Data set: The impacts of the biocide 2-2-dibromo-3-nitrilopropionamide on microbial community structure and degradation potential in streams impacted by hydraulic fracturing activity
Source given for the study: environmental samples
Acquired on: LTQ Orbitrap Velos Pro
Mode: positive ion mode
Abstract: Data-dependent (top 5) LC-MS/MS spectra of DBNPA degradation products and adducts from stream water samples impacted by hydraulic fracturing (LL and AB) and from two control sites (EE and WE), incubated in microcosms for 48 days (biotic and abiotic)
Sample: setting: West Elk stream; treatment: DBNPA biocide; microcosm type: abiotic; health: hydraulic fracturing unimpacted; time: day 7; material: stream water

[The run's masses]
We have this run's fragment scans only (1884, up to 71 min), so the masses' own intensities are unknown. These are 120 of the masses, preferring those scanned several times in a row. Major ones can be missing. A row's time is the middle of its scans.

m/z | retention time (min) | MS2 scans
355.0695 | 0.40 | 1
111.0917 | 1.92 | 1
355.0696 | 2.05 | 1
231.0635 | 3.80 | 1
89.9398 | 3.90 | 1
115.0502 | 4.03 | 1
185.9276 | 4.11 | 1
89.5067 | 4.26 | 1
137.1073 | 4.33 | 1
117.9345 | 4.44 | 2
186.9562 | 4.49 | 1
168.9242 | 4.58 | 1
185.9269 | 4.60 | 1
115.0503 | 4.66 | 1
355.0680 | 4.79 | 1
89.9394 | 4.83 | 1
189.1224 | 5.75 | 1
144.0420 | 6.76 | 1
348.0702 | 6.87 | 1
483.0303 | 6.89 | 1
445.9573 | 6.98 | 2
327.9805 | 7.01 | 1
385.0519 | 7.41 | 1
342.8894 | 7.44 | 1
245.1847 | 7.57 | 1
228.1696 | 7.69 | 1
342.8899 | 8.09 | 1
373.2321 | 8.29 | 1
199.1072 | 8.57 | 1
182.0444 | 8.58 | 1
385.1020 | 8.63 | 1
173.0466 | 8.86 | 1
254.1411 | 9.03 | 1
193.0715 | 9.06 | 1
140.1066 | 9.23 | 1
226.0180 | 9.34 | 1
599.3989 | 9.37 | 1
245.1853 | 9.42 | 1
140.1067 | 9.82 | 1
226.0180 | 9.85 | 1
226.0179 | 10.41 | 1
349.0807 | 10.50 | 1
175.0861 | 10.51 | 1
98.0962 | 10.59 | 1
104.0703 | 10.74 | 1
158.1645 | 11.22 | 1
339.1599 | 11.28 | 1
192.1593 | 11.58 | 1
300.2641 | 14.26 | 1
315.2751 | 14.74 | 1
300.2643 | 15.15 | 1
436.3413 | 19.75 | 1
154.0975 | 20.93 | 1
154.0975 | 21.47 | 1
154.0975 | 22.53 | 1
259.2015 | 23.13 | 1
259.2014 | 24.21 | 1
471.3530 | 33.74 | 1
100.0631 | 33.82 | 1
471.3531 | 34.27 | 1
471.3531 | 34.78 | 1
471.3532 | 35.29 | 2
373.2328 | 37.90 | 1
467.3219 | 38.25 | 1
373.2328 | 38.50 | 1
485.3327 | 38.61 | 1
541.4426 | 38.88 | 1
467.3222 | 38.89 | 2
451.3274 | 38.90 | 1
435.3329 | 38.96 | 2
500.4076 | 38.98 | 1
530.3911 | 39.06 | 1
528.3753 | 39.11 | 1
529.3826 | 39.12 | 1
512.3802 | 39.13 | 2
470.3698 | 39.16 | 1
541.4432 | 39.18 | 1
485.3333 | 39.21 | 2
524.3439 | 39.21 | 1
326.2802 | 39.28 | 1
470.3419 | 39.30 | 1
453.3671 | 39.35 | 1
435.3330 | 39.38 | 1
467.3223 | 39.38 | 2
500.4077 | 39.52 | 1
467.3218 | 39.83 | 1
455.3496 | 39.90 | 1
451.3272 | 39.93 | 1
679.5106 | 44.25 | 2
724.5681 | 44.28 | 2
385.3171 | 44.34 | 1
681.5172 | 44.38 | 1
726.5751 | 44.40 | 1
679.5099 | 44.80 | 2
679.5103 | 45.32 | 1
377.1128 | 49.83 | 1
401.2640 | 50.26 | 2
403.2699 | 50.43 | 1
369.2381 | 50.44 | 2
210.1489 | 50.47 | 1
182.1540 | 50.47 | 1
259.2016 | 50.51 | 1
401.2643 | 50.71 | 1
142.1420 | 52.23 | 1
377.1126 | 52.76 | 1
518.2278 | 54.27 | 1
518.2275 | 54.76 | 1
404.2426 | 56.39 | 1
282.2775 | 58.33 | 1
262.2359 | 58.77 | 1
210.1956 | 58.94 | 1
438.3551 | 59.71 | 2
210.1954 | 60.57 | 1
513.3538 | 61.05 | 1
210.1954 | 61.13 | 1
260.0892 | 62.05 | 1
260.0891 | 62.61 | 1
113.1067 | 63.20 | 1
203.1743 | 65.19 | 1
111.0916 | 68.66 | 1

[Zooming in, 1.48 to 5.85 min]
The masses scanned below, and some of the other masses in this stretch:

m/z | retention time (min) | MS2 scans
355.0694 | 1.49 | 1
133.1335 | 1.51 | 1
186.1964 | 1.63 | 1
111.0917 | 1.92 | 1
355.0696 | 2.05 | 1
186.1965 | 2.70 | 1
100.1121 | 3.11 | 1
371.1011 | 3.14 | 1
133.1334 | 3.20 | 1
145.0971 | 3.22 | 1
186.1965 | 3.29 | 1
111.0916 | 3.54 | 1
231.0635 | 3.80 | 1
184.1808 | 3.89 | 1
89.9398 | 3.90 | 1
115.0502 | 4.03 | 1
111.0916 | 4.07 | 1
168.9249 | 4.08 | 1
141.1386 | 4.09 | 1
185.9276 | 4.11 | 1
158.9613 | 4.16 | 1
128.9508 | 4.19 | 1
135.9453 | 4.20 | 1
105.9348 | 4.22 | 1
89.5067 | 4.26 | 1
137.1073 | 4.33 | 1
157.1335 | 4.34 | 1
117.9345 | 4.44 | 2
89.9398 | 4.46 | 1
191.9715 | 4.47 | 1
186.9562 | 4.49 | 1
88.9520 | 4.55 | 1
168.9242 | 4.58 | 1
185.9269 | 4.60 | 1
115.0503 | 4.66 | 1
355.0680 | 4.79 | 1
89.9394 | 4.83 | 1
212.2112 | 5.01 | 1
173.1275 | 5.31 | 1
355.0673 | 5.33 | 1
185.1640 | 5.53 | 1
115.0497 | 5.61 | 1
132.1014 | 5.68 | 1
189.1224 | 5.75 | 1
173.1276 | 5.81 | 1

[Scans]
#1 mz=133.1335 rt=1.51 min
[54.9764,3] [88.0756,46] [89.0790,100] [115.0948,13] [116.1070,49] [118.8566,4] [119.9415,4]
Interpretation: Ion C6H17N2O+, likely [M+H]+ of C6H16N2O; structure open. Much of the strong signal is not assigned to this ion.

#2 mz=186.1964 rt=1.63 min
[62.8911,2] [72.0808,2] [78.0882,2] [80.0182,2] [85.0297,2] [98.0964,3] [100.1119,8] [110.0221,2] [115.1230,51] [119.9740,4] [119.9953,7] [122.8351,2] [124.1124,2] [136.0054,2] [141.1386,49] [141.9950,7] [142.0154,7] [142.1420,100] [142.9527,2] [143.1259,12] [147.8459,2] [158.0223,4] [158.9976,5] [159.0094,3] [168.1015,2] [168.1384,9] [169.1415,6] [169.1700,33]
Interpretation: Ion C10H24N3+, likely [M+H]+ of C10H23N3; structure open.
Peak formulas, by exact mass: 100.1119 = C6H14N+ loss of C4H10N2; 115.1230 = C6H15N2+ loss of C4H9N; 141.1386 = C8H17N2+ loss of C2H7N; 169.1700 = C10H21N2+ loss of NH3

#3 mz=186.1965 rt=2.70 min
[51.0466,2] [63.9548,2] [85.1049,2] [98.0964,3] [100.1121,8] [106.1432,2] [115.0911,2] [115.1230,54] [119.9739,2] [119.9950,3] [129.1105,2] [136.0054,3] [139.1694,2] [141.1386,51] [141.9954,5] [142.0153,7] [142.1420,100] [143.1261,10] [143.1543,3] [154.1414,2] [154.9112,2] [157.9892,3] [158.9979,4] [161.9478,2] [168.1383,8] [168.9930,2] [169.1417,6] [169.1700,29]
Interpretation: Ion C10H24N3+, likely [M+H]+ of C10H23N3; structure open.
Peak formulas, by exact mass: 100.1121 = C6H14N+ loss of C4H10N2; 115.1230 = C6H15N2+ loss of C4H9N; 141.1386 = C8H17N2+ loss of C2H7N; 169.1700 = C10H21N2+ loss of NH3

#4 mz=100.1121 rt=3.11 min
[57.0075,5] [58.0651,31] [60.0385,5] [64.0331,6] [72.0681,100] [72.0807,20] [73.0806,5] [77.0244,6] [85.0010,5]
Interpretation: Ion C6H14N+, likely [M+H]+ of C6H13N; structure open. Much of the strong signal is not assigned to this ion.

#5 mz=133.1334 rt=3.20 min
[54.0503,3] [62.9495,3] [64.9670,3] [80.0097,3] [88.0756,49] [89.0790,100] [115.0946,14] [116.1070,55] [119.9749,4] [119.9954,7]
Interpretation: Ion C6H17N2O+, likely [M+H]+ of C6H16N2O; structure open. Much of the strong signal is not assigned to this ion.

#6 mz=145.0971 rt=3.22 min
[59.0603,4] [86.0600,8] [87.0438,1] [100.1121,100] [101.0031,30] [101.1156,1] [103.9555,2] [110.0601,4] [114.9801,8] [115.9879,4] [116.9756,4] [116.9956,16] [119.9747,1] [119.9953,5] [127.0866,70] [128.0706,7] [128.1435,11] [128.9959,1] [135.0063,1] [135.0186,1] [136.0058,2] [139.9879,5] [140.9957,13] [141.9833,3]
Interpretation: Ion C6H13N2O2+, likely [M+H]+ of C6H12N2O2; structure open. Much of the strong signal is not assigned to this ion.

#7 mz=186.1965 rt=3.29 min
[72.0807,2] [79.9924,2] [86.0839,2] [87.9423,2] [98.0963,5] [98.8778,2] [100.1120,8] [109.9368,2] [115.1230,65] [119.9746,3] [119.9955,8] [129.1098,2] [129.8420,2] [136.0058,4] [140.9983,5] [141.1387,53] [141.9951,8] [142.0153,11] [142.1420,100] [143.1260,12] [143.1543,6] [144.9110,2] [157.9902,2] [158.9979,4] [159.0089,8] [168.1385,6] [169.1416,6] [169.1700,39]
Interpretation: Ion C10H24N3+, likely [M+H]+ of C10H23N3; structure open.
Peak formulas, by exact mass: 98.0963 = C6H12N+ loss of C4H12N2; 100.1120 = C6H14N+ loss of C4H10N2; 115.1230 = C6H15N2+ loss of C4H9N; 141.1387 = C8H17N2+ loss of C2H7N; 143.1543 = C8H19N2+ loss of C2H5N; 169.1700 = C10H21N2+ loss of NH3

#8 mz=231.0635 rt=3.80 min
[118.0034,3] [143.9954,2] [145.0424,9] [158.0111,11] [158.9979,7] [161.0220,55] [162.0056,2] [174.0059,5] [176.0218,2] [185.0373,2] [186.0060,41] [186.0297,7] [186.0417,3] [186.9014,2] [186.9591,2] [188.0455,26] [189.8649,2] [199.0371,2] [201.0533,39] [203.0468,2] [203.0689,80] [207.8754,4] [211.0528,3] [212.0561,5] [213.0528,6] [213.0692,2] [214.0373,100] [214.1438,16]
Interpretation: Precursor loses NH3 to 214.0373, CO to 203.0689, CH2O to 201.0533, C2H7N to 186.0060. Candidate ion formulas, none certain: C8H12ClN4O2+, score 0.44; C7H12N4O3P+, score 0.29. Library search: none.

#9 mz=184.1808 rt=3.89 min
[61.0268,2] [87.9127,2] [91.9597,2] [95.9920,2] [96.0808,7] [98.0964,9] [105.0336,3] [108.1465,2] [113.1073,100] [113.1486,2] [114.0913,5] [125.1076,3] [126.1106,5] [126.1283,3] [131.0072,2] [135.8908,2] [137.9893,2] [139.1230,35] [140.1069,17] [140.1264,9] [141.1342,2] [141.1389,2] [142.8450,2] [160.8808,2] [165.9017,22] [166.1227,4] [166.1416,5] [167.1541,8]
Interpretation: Best ion formula, uncertain: C10H22N3+. The call may need more than this one scan.
Peak formulas, by exact mass: 96.0808 = C6H10N+ loss of C4H12N2; 98.0964 = C6H12N+ loss of C4H10N2; 113.1073 = C6H13N2+ loss of C4H9N; 139.1230 = C8H15N2+ loss of C2H7N; 167.1541 = C10H19N2+ loss of NH3

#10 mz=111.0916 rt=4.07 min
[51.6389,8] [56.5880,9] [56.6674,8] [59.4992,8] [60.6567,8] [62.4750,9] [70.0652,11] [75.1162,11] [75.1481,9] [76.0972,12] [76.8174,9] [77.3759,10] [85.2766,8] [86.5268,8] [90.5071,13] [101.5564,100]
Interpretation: Best ion formula, uncertain: C6H11N2+. Possibly formed in the source. Much of the strong signal is not assigned to this ion.

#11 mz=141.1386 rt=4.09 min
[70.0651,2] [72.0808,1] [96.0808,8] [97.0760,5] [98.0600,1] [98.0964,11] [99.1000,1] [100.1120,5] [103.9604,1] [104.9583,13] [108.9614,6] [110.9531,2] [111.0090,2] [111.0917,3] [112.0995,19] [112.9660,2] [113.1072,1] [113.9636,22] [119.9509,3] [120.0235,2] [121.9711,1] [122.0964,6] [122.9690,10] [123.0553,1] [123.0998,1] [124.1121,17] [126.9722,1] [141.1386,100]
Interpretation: Ion C8H17N2+, likely [M+H]+ of C8H16N2; structure open.
Peak formulas, by exact mass: 70.0651 = C4H8N+ loss of C4H9N; 72.0808 = C4H10N+ loss of C4H7N; 96.0808 = C6H10N+ loss of C2H7N; 97.0760 = C5H9N2+ loss of C3H8; 98.0964 = C6H12N+ loss of C2H5N; 100.1120 = C6H14N+ loss of C2H3N; 111.0917 = C6H11N2+ loss of C2H6; 113.1072 = C6H13N2+ loss of C2H4; 124.1121 = C8H14N+ loss of NH3; 141.1386 = precursor

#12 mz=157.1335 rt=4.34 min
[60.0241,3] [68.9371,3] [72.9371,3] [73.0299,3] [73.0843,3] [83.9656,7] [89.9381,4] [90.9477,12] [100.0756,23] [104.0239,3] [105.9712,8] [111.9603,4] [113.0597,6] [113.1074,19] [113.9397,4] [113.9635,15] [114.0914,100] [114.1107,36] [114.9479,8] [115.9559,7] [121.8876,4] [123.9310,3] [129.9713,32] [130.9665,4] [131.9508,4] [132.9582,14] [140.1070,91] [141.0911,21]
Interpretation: Best ion formula, uncertain: C8H17N2O+. Another ion of the same compound would help confirm this.
Peak formulas, by exact mass: 100.0756 = C5H10NO+ loss of C3H7N; 113.1074 = C6H13N2+ loss of C2H4O; 114.0914 = C6H12NO+ loss of C2H5N; 140.1070 = C8H14NO+ loss of NH3

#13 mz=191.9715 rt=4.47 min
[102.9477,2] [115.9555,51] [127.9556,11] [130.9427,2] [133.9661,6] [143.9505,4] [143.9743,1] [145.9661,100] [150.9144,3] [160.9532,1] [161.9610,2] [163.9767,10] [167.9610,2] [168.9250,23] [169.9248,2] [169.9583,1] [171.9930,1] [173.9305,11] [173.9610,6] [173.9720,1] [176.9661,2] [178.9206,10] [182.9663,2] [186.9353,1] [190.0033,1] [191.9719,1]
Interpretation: Precursor loses CO to 163.9767, CH2O2 to 145.9661, CH2O2 + H2O to 127.9556. No formula scored well. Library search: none.

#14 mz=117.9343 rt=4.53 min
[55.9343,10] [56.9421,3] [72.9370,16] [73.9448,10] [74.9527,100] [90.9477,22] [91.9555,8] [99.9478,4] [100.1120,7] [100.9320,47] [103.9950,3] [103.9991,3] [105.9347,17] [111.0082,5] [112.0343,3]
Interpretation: Likely inorganic or metal-containing ion.

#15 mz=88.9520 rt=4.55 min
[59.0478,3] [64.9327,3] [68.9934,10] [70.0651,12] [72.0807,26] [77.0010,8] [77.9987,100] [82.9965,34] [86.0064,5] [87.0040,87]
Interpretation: No formula scored well. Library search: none.

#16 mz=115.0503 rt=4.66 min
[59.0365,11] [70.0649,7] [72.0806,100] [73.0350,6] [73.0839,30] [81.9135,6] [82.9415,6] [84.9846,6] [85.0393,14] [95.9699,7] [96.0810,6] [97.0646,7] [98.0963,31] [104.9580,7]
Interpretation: Ion C4H7N2O2+, likely [M+H]+ of C4H6N2O2; structure open. Much of the strong signal is not assigned to this ion.

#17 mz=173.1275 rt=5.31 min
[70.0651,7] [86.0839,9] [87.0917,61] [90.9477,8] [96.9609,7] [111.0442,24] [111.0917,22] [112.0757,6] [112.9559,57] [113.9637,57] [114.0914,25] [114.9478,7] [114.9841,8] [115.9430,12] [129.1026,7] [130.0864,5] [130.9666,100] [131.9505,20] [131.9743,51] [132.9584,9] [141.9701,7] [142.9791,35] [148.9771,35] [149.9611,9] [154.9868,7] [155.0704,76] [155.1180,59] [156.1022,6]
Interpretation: Ion C8H17N2O2+, likely [M+H]+ of C8H16N2O2; structure open. Much of the strong signal is not assigned to this ion.

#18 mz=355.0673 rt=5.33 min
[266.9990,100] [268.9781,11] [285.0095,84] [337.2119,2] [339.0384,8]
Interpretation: Likely siloxane background ion.

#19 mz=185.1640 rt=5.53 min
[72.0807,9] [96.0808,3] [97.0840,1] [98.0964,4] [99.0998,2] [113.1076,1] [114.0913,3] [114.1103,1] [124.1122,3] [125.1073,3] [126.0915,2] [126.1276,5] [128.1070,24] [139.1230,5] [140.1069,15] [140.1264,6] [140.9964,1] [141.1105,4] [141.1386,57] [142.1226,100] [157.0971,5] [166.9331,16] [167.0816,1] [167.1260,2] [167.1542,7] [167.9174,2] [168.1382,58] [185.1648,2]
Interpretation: Composition C10H21N2O+; not identified further.
Peak formulas, by exact mass: 72.0807 = C4H10N+ loss of C6H11NO; 126.1276 = C8H16N+ loss of C2H5NO; 128.1070 = C7H14NO+ loss of C3H7N; 139.1230 = C8H15N2+ loss of C2H6O; 140.1069 = C8H14NO+ loss of C2H7N; 141.1386 = C8H17N2+ loss of C2H4O; 142.1226 = C8H16NO+ loss of C2H5N; 167.1542 = C10H19N2+ loss of H2O; 168.1382 = C10H18NO+ loss of NH3; 185.1648 = precursor

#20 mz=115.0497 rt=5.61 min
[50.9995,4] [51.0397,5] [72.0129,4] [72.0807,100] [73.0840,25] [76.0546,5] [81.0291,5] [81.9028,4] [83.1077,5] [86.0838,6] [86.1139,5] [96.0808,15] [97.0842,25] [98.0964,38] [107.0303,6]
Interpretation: Ion C4H7N2O2+, likely [M+H]+ of C4H6N2O2; structure open. Much of the strong signal is not assigned to this ion.

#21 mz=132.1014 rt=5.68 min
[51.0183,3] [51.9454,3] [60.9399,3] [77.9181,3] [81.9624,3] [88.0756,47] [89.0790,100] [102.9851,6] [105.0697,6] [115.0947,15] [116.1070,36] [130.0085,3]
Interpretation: Ion C6H14NO2+, likely [M+H]+ of C6H13NO2; structure open. Much of the strong signal is not assigned to this ion.

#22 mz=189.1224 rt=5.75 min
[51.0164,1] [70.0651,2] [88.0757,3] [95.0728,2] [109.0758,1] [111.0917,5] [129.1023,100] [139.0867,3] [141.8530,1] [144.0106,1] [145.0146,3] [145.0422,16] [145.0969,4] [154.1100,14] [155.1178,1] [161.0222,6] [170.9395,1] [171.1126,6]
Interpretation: Best ion formula, uncertain: C8H17N2O3+.
Peak formulas, by exact mass: 111.0917 = C6H11N2+ loss of C2H6O3; 129.1023 = C6H13N2O+ loss of C2H4O2; 171.1126 = C8H15N2O2+ loss of H2O

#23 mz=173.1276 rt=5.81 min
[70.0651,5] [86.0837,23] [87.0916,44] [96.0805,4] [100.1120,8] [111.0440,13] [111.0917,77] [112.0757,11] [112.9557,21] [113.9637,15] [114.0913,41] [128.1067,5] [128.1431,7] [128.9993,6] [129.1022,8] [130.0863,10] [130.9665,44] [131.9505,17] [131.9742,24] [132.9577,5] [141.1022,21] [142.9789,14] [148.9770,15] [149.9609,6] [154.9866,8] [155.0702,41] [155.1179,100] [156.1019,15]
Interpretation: Ion C8H17N2O2+, likely [M+H]+ of C8H16N2O2; structure open.
Peak formulas, by exact mass: 70.0651 = C4H8N+ loss of C4H9NO2; 87.0916 = C4H11N2+ loss of C4H6O2; 96.0805 = C6H10N+ loss of C2H7NO2; 100.1120 = C6H14N+ loss of C2H3NO2; 111.0917 = C6H11N2+ loss of C2H6O2; 112.0757 = C6H10NO+ loss of C2H7NO; 114.0913 = C6H12NO+ loss of C2H5NO; 128.1067 = C7H14NO+ loss of CH3NO; 129.1022 = C6H13N2O+ loss of C2H4O; 130.0863 = C6H12NO2+ loss of C2H5N; 141.1022 = C7H13N2O+ loss of CH4O; 155.1179 = C8H15N2O+ loss of H2O; 156.1019 = C8H14NO2+ loss of NH3

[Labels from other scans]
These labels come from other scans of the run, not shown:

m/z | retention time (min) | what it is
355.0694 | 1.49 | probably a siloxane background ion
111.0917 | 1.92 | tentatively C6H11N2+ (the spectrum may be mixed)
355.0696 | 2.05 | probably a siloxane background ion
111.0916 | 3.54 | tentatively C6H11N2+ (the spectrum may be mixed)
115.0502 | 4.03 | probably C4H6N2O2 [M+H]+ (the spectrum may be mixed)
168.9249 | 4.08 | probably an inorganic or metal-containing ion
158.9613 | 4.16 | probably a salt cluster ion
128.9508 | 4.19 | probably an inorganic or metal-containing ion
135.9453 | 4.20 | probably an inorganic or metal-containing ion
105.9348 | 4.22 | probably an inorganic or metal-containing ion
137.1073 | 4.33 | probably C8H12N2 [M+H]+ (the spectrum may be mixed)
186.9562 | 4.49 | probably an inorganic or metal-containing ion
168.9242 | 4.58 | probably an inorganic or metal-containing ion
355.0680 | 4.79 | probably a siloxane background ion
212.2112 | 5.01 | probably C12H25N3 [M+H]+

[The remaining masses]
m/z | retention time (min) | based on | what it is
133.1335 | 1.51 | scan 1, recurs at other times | probably C6H16N2O [M+H]+ (the spectrum may be mixed) (perhaps background, or a peak's tail)
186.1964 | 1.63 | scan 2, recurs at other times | probably C10H23N3 [M+H]+ (perhaps background, or a peak's tail)
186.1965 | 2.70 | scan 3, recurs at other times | probably C10H23N3 [M+H]+ (perhaps background, or a peak's tail)
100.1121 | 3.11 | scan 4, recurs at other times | probably C6H13N [M+H]+ (the spectrum may be mixed) (perhaps background, or a peak's tail)
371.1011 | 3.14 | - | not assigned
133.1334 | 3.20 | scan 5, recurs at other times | probably C6H16N2O [M+H]+ (the spectrum may be mixed) (perhaps background, or a peak's tail)
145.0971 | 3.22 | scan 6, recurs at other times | probably C6H12N2O2 [M+H]+ (the spectrum may be mixed) (perhaps background, or a peak's tail)
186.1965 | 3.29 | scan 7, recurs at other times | probably C10H23N3 [M+H]+ (perhaps background, or a peak's tail)
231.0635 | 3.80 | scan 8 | not assigned
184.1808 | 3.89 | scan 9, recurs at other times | tentatively C10H22N3+ (perhaps background, or a peak's tail)
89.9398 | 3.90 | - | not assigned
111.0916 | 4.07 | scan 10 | tentatively C6H11N2+ (the spectrum may be mixed)
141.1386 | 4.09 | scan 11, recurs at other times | probably C8H16N2 [M+H]+ (perhaps background, or a peak's tail)
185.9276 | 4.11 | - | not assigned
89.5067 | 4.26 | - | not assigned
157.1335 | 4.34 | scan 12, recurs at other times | tentatively C8H17N2O+ (perhaps background, or a peak's tail)
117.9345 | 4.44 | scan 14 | probably an inorganic or metal-containing ion
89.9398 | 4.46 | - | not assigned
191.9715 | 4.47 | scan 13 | not assigned
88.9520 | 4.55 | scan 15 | not assigned
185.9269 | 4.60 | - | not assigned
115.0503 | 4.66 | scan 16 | probably C4H6N2O2 [M+H]+ (the spectrum may be mixed)
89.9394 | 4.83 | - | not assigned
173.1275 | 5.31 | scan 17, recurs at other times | probably C8H16N2O2 [M+H]+ (the spectrum may be mixed) (perhaps background, or a peak's tail)
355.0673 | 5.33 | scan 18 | probably a siloxane background ion
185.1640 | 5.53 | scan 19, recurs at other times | C10H21N2O+ (perhaps background, or a peak's tail)
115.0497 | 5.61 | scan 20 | probably C4H6N2O2 [M+H]+ (the spectrum may be mixed)
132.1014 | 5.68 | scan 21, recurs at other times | probably C6H13NO2 [M+H]+ (the spectrum may be mixed) (perhaps background, or a peak's tail)
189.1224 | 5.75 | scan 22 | tentatively C8H17N2O3+
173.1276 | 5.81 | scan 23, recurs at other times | probably C8H16N2O2 [M+H]+ (perhaps background, or a peak's tail)